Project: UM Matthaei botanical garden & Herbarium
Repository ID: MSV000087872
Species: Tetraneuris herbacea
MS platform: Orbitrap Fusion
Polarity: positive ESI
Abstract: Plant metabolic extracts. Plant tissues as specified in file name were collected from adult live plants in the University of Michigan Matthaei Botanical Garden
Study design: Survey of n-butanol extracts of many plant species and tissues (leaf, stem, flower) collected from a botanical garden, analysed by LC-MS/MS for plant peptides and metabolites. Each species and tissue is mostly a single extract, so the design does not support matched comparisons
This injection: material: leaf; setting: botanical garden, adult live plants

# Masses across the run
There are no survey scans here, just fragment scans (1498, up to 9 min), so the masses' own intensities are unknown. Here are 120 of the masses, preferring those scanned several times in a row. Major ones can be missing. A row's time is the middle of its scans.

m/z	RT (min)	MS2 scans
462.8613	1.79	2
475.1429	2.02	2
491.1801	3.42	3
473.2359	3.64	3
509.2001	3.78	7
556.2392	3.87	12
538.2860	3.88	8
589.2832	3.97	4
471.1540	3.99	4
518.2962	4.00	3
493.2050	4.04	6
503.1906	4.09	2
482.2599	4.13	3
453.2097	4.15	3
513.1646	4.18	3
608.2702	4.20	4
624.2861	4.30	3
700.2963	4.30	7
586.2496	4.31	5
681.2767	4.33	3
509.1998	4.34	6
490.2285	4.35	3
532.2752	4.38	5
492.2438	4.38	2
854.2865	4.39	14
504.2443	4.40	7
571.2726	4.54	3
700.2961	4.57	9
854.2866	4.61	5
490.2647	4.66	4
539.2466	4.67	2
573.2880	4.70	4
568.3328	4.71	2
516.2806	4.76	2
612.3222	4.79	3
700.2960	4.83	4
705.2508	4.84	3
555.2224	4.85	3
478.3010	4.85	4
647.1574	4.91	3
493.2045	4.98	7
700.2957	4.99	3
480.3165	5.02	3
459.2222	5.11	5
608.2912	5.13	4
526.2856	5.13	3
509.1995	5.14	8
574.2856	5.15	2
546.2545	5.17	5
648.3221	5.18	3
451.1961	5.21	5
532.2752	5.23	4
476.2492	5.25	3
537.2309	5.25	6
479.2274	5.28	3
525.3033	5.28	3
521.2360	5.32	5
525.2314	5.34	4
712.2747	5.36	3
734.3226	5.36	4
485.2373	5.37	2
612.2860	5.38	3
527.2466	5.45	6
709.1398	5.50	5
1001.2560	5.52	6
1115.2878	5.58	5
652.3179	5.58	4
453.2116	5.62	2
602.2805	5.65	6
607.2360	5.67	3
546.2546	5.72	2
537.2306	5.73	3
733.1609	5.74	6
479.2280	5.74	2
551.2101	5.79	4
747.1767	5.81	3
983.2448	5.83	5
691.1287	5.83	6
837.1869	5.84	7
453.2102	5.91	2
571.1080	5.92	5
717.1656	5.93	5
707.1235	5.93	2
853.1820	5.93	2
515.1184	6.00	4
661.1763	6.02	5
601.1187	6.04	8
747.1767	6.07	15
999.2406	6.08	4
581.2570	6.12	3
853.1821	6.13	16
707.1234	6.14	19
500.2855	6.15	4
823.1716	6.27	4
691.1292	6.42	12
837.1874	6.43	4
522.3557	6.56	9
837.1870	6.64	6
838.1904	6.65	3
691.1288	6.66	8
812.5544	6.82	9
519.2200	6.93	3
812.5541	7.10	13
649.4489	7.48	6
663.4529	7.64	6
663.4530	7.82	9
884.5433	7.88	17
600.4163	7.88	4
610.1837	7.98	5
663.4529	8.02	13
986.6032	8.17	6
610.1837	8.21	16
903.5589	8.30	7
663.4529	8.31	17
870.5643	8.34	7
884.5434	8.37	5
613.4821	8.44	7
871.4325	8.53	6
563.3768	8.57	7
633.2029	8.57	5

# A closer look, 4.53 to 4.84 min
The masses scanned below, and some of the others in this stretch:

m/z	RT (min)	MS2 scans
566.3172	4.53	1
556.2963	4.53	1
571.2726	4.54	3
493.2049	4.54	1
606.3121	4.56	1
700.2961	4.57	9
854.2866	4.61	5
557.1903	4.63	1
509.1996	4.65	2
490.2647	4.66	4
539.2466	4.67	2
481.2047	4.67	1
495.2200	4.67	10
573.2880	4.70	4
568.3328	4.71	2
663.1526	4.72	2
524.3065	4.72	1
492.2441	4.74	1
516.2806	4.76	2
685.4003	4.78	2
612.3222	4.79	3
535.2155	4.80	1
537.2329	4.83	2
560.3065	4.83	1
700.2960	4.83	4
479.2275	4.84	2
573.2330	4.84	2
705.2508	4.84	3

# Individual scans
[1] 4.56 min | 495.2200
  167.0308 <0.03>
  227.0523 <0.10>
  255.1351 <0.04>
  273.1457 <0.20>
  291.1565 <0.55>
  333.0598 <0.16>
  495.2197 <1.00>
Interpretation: C23H36NaO10+; most likely C23H36O10 as [M+Na]+. No structure assigned. Confidence 0.96.
Assigned peaks:
- 167.0308 = C6H8NaO4+
- 227.0523 = C8H12NaO6+
- 255.1351 = C15H20NaO2+
- 273.1457 = C15H22NaO3+
- 291.1565 = C15H24NaO4+
- 495.2197 = C23H36NaO10+ (precursor)

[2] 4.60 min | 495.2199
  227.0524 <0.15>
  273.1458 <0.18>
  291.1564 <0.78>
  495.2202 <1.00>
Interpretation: C23H36NaO10+; most likely C23H36O10 as [M+Na]+. No structure assigned. Confidence 0.99.
Assigned peaks:
- 227.0524 = C8H12NaO6+
- 273.1458 = C15H22NaO3+
- 291.1564 = C15H24NaO4+
- 495.2202 = C23H36NaO10+ (precursor)

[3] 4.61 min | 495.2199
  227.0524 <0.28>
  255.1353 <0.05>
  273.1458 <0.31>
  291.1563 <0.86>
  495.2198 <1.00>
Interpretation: C23H36NaO10+; most likely C23H36O10 as [M+Na]+. No structure assigned. Confidence 0.99.
Assigned peaks:
- 227.0524 = C8H12NaO6+
- 255.1353 = C15H20NaO2+
- 273.1458 = C15H22NaO3+
- 291.1563 = C15H24NaO4+
- 495.2198 = C23H36NaO10+ (precursor)

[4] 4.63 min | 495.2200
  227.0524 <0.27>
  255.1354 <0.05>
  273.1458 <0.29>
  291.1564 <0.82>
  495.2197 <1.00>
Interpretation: C23H36NaO10+; most likely C23H36O10 as [M+Na]+. No structure assigned. Confidence 0.99.
Assigned peaks:
- 227.0524 = C8H12NaO6+
- 255.1354 = C15H20NaO2+
- 273.1458 = C15H22NaO3+
- 291.1564 = C15H24NaO4+
- 495.2197 = C23H36NaO10+ (precursor)

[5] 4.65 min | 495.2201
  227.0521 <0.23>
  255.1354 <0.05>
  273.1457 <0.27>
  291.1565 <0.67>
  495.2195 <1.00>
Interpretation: C23H36NaO10+; most likely C23H36O10 as [M+Na]+. No structure assigned. Confidence 0.99.
Assigned peaks:
- 227.0521 = C8H12NaO6+
- 255.1354 = C15H20NaO2+
- 273.1457 = C15H22NaO3+
- 291.1565 = C15H24NaO4+
- 495.2195 = C23H36NaO10+ (precursor)

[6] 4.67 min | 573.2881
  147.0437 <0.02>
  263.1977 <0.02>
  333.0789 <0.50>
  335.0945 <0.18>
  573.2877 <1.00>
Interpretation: C26H46NaO12+; most likely C26H46O12 as [M+Na]+. No structure assigned. Confidence 0.97.
Assigned peaks:
- 147.0437 = C9H7O2+
- 263.1977 = C15H28NaO2+
- 333.0789 = C11H18NaO10+
- 335.0945 = C11H20NaO10+
- 573.2877 = C26H46NaO12+ (precursor)

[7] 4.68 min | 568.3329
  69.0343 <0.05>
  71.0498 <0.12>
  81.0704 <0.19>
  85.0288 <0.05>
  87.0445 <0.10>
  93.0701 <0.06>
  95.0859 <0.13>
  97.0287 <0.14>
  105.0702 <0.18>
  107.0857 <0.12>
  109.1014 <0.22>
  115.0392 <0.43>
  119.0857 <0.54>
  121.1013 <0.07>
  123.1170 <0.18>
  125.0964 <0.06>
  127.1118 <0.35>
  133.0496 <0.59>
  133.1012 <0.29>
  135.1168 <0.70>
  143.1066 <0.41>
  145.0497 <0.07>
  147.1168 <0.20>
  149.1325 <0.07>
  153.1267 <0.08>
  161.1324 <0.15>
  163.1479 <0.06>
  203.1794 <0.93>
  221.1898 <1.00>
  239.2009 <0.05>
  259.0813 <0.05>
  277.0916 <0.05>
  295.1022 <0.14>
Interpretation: Comes out with scan 6, and together they fit one molecule, C26H46O12, as [M+Na]+ there and [M+NH4]+ here. The ion is then C26H50NO12+.
Assigned peaks:
- 69.0343 = C4H5O+
- 71.0498 = C4H7O+
- 81.0704 = C6H9+
- 85.0288 = C4H5O2+
- 87.0445 = C4H7O2+
- 93.0701 = C7H9+
- 95.0859 = C7H11+
- 97.0287 = C5H5O2+
- 105.0702 = C8H9+
- 107.0857 = C8H11+
- 109.1014 = C8H13+
- 115.0392 = C5H7O3+
- 119.0857 = C9H11+
- 121.1013 = C9H13+
- 123.1170 = C9H15+
- 125.0964 = C8H13O+
- 127.1118 = C8H15O+
- 133.0496 = C5H9O4+
- 133.1012 = C10H13+
- 135.1168 = C10H15+
- 143.1066 = C8H15O2+
- 145.0497 = C6H9O4+
- 147.1168 = C11H15+
- 149.1325 = C11H17+
- 153.1267 = C10H17O+
- 161.1324 = C12H17+
- 163.1479 = C12H19+
- 203.1794 = C15H23+
- 221.1898 = C15H25O+
- 239.2009 = C15H27O2+
- 259.0813 = C11H15O7+
- 277.0916 = C11H17O8+
- 295.1022 = C11H19O9+

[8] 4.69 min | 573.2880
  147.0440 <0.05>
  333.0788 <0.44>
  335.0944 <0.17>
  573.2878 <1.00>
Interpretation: C26H46NaO12+; most likely C26H46O12 as [M+Na]+. No structure assigned. Confidence 0.96.
Assigned peaks:
- 147.0440 = C9H7O2+
- 333.0788 = C11H18NaO10+
- 335.0944 = C11H20NaO10+
- 573.2878 = C26H46NaO12+ (precursor)

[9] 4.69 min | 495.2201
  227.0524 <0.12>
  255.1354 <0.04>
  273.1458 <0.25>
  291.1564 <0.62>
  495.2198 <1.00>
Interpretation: C23H36NaO10+; most likely C23H36O10 as [M+Na]+. No structure assigned. Confidence 0.99.
Assigned peaks:
- 227.0524 = C8H12NaO6+
- 255.1354 = C15H20NaO2+
- 273.1458 = C15H22NaO3+
- 291.1564 = C15H24NaO4+
- 495.2198 = C23H36NaO10+ (precursor)

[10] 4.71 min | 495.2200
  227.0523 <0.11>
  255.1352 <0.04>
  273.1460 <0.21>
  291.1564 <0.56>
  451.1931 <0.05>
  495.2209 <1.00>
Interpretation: C23H36NaO10+; most likely C23H36O10 as [M+Na]+. No structure assigned. Confidence 0.99.
Assigned peaks:
- 227.0523 = C8H12NaO6+
- 255.1352 = C15H20NaO2+
- 273.1460 = C15H22NaO3+
- 291.1564 = C15H24NaO4+
- 451.1931 = C21H32NaO9+ (C2H4O lost)
- 495.2209 = C23H36NaO10+ (precursor)

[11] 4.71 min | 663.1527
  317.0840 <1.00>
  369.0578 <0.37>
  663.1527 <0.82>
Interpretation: C28H32NaO17+; most likely C28H32O17 as [M+Na]+. No structure assigned. Confidence 1.00. Class: Flavonoids.
Assigned peaks:
- 317.0840 = C11H18NaO9+
- 369.0578 = C17H14NaO8+
- 663.1527 = C28H32NaO17+ (precursor)

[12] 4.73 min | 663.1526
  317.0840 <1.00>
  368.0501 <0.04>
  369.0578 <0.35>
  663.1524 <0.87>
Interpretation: C28H32NaO17+; most likely C28H32O17 as [M+Na]+. No structure assigned. Confidence 1.00. Class: Flavonoids.
Assigned peaks:
- 317.0840 = C11H18NaO9+
- 369.0578 = C17H14NaO8+
- 663.1524 = C28H32NaO17+ (precursor)

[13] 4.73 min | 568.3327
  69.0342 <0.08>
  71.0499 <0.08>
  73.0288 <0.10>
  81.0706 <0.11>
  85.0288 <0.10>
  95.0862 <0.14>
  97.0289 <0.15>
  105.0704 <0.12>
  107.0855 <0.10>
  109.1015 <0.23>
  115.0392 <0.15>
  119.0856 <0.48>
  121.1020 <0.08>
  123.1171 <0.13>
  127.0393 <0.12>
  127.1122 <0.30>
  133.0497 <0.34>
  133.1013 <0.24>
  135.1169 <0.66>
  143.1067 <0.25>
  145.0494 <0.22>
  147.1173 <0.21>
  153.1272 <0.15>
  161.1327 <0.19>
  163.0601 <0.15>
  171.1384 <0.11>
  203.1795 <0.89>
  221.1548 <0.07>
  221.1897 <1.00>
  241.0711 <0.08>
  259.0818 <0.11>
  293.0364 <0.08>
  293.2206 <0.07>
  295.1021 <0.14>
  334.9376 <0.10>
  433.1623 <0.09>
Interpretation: Elutes with scan 6, and together they fit one molecule, C26H46O12, as [M+Na]+ there and [M+NH4]+ here. The ion is then C26H50NO12+.
Assigned peaks:
- 69.0342 = C4H5O+
- 71.0499 = C4H7O+
- 73.0288 = C3H5O2+
- 81.0706 = C6H9+
- 85.0288 = C4H5O2+
- 95.0862 = C7H11+
- 97.0289 = C5H5O2+
- 105.0704 = C8H9+
- 107.0855 = C8H11+
- 109.1015 = C8H13+
- 115.0392 = C5H7O3+
- 119.0856 = C9H11+
- 121.1020 = C9H13+
- 123.1171 = C9H15+
- 127.0393 = C6H7O3+
- 127.1122 = C8H15O+
- 133.0497 = C5H9O4+
- 133.1013 = C10H13+
- 135.1169 = C10H15+
- 143.1067 = C8H15O2+
- 145.0494 = C6H9O4+
- 147.1173 = C11H15+
- 153.1272 = C10H17O+
- 161.1327 = C12H17+
- 163.0601 = C6H11O5+
- 171.1384 = C10H19O2+
- 203.1795 = C15H23+
- 221.1548 = C14H21O2+
- 221.1897 = C15H25O+
- 241.0711 = C11H13O6+
- 259.0818 = C11H15O7+
- 295.1021 = C11H19O9+

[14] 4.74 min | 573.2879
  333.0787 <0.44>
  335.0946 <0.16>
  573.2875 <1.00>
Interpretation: C26H46NaO12+; most likely C26H46O12 as [M+Na]+. No structure assigned. Confidence 0.99.
Assigned peaks:
- 333.0787 = C11H18NaO10+
- 335.0946 = C11H20NaO10+
- 573.2875 = C26H46NaO12+ (precursor)

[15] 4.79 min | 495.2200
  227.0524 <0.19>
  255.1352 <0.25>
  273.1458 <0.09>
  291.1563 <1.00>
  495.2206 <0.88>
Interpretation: C23H36NaO10+; most likely C23H36O10 as [M+Na]+. No structure assigned. Confidence 0.99.
Assigned peaks:
- 227.0524 = C8H12NaO6+
- 255.1352 = C15H20NaO2+
- 273.1458 = C15H22NaO3+
- 291.1563 = C15H24NaO4+
- 495.2206 = C23H36NaO10+ (precursor)

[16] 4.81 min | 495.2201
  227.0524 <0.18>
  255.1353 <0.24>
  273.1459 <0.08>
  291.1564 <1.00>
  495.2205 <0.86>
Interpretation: C23H36NaO10+; most likely C23H36O10 as [M+Na]+. No structure assigned. Confidence 0.99.
Assigned peaks:
- 227.0524 = C8H12NaO6+
- 255.1353 = C15H20NaO2+
- 273.1459 = C15H22NaO3+
- 291.1564 = C15H24NaO4+
- 495.2205 = C23H36NaO10+ (precursor)

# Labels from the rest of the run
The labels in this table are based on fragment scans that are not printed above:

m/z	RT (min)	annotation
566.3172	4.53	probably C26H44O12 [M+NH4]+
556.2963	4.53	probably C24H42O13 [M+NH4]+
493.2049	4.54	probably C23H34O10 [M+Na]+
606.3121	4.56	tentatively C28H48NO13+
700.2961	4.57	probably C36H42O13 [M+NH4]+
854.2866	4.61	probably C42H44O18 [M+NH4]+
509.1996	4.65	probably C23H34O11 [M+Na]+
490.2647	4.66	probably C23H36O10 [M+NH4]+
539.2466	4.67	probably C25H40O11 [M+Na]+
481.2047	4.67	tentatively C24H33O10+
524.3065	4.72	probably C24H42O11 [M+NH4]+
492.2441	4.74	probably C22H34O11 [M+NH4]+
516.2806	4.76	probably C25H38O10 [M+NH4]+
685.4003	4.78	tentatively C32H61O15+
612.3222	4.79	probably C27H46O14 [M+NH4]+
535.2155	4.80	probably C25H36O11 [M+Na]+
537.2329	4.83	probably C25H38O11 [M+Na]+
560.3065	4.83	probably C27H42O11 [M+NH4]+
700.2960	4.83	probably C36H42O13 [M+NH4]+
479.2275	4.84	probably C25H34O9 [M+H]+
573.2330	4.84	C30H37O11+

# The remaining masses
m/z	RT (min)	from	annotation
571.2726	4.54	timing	probably [M+Na]+ of the molecule that gives 566.3172 (C26H44O12)
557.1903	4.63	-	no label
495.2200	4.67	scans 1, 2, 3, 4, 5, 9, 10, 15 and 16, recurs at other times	probably C23H36O10 [M+Na]+ (perhaps background, or a peak's tail)
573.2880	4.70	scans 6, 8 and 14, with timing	probably [M+Na]+ of the molecule that gives 568.3328 (C26H46O12)
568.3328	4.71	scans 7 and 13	probably C26H46O12 [M+NH4]+
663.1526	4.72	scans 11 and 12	probably C28H32O17 [M+Na]+
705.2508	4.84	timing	probably [M+Na]+ of the molecule that gives 700.2960 (C36H42O13)

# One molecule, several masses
- At 4.53 min, 2 masses probably come from one molecule, C26H44O12: 566.3172 [M+NH4]+ and 571.2726 [M+Na]+.
- At 4.71 min, 2 masses probably come from one molecule, C26H46O12: 568.3328 [M+NH4]+ and 573.2880 [M+Na]+.
- At 4.83 min, 2 masses probably come from one molecule, C36H42O13: 700.2960 [M+NH4]+ and 705.2508 [M+Na]+.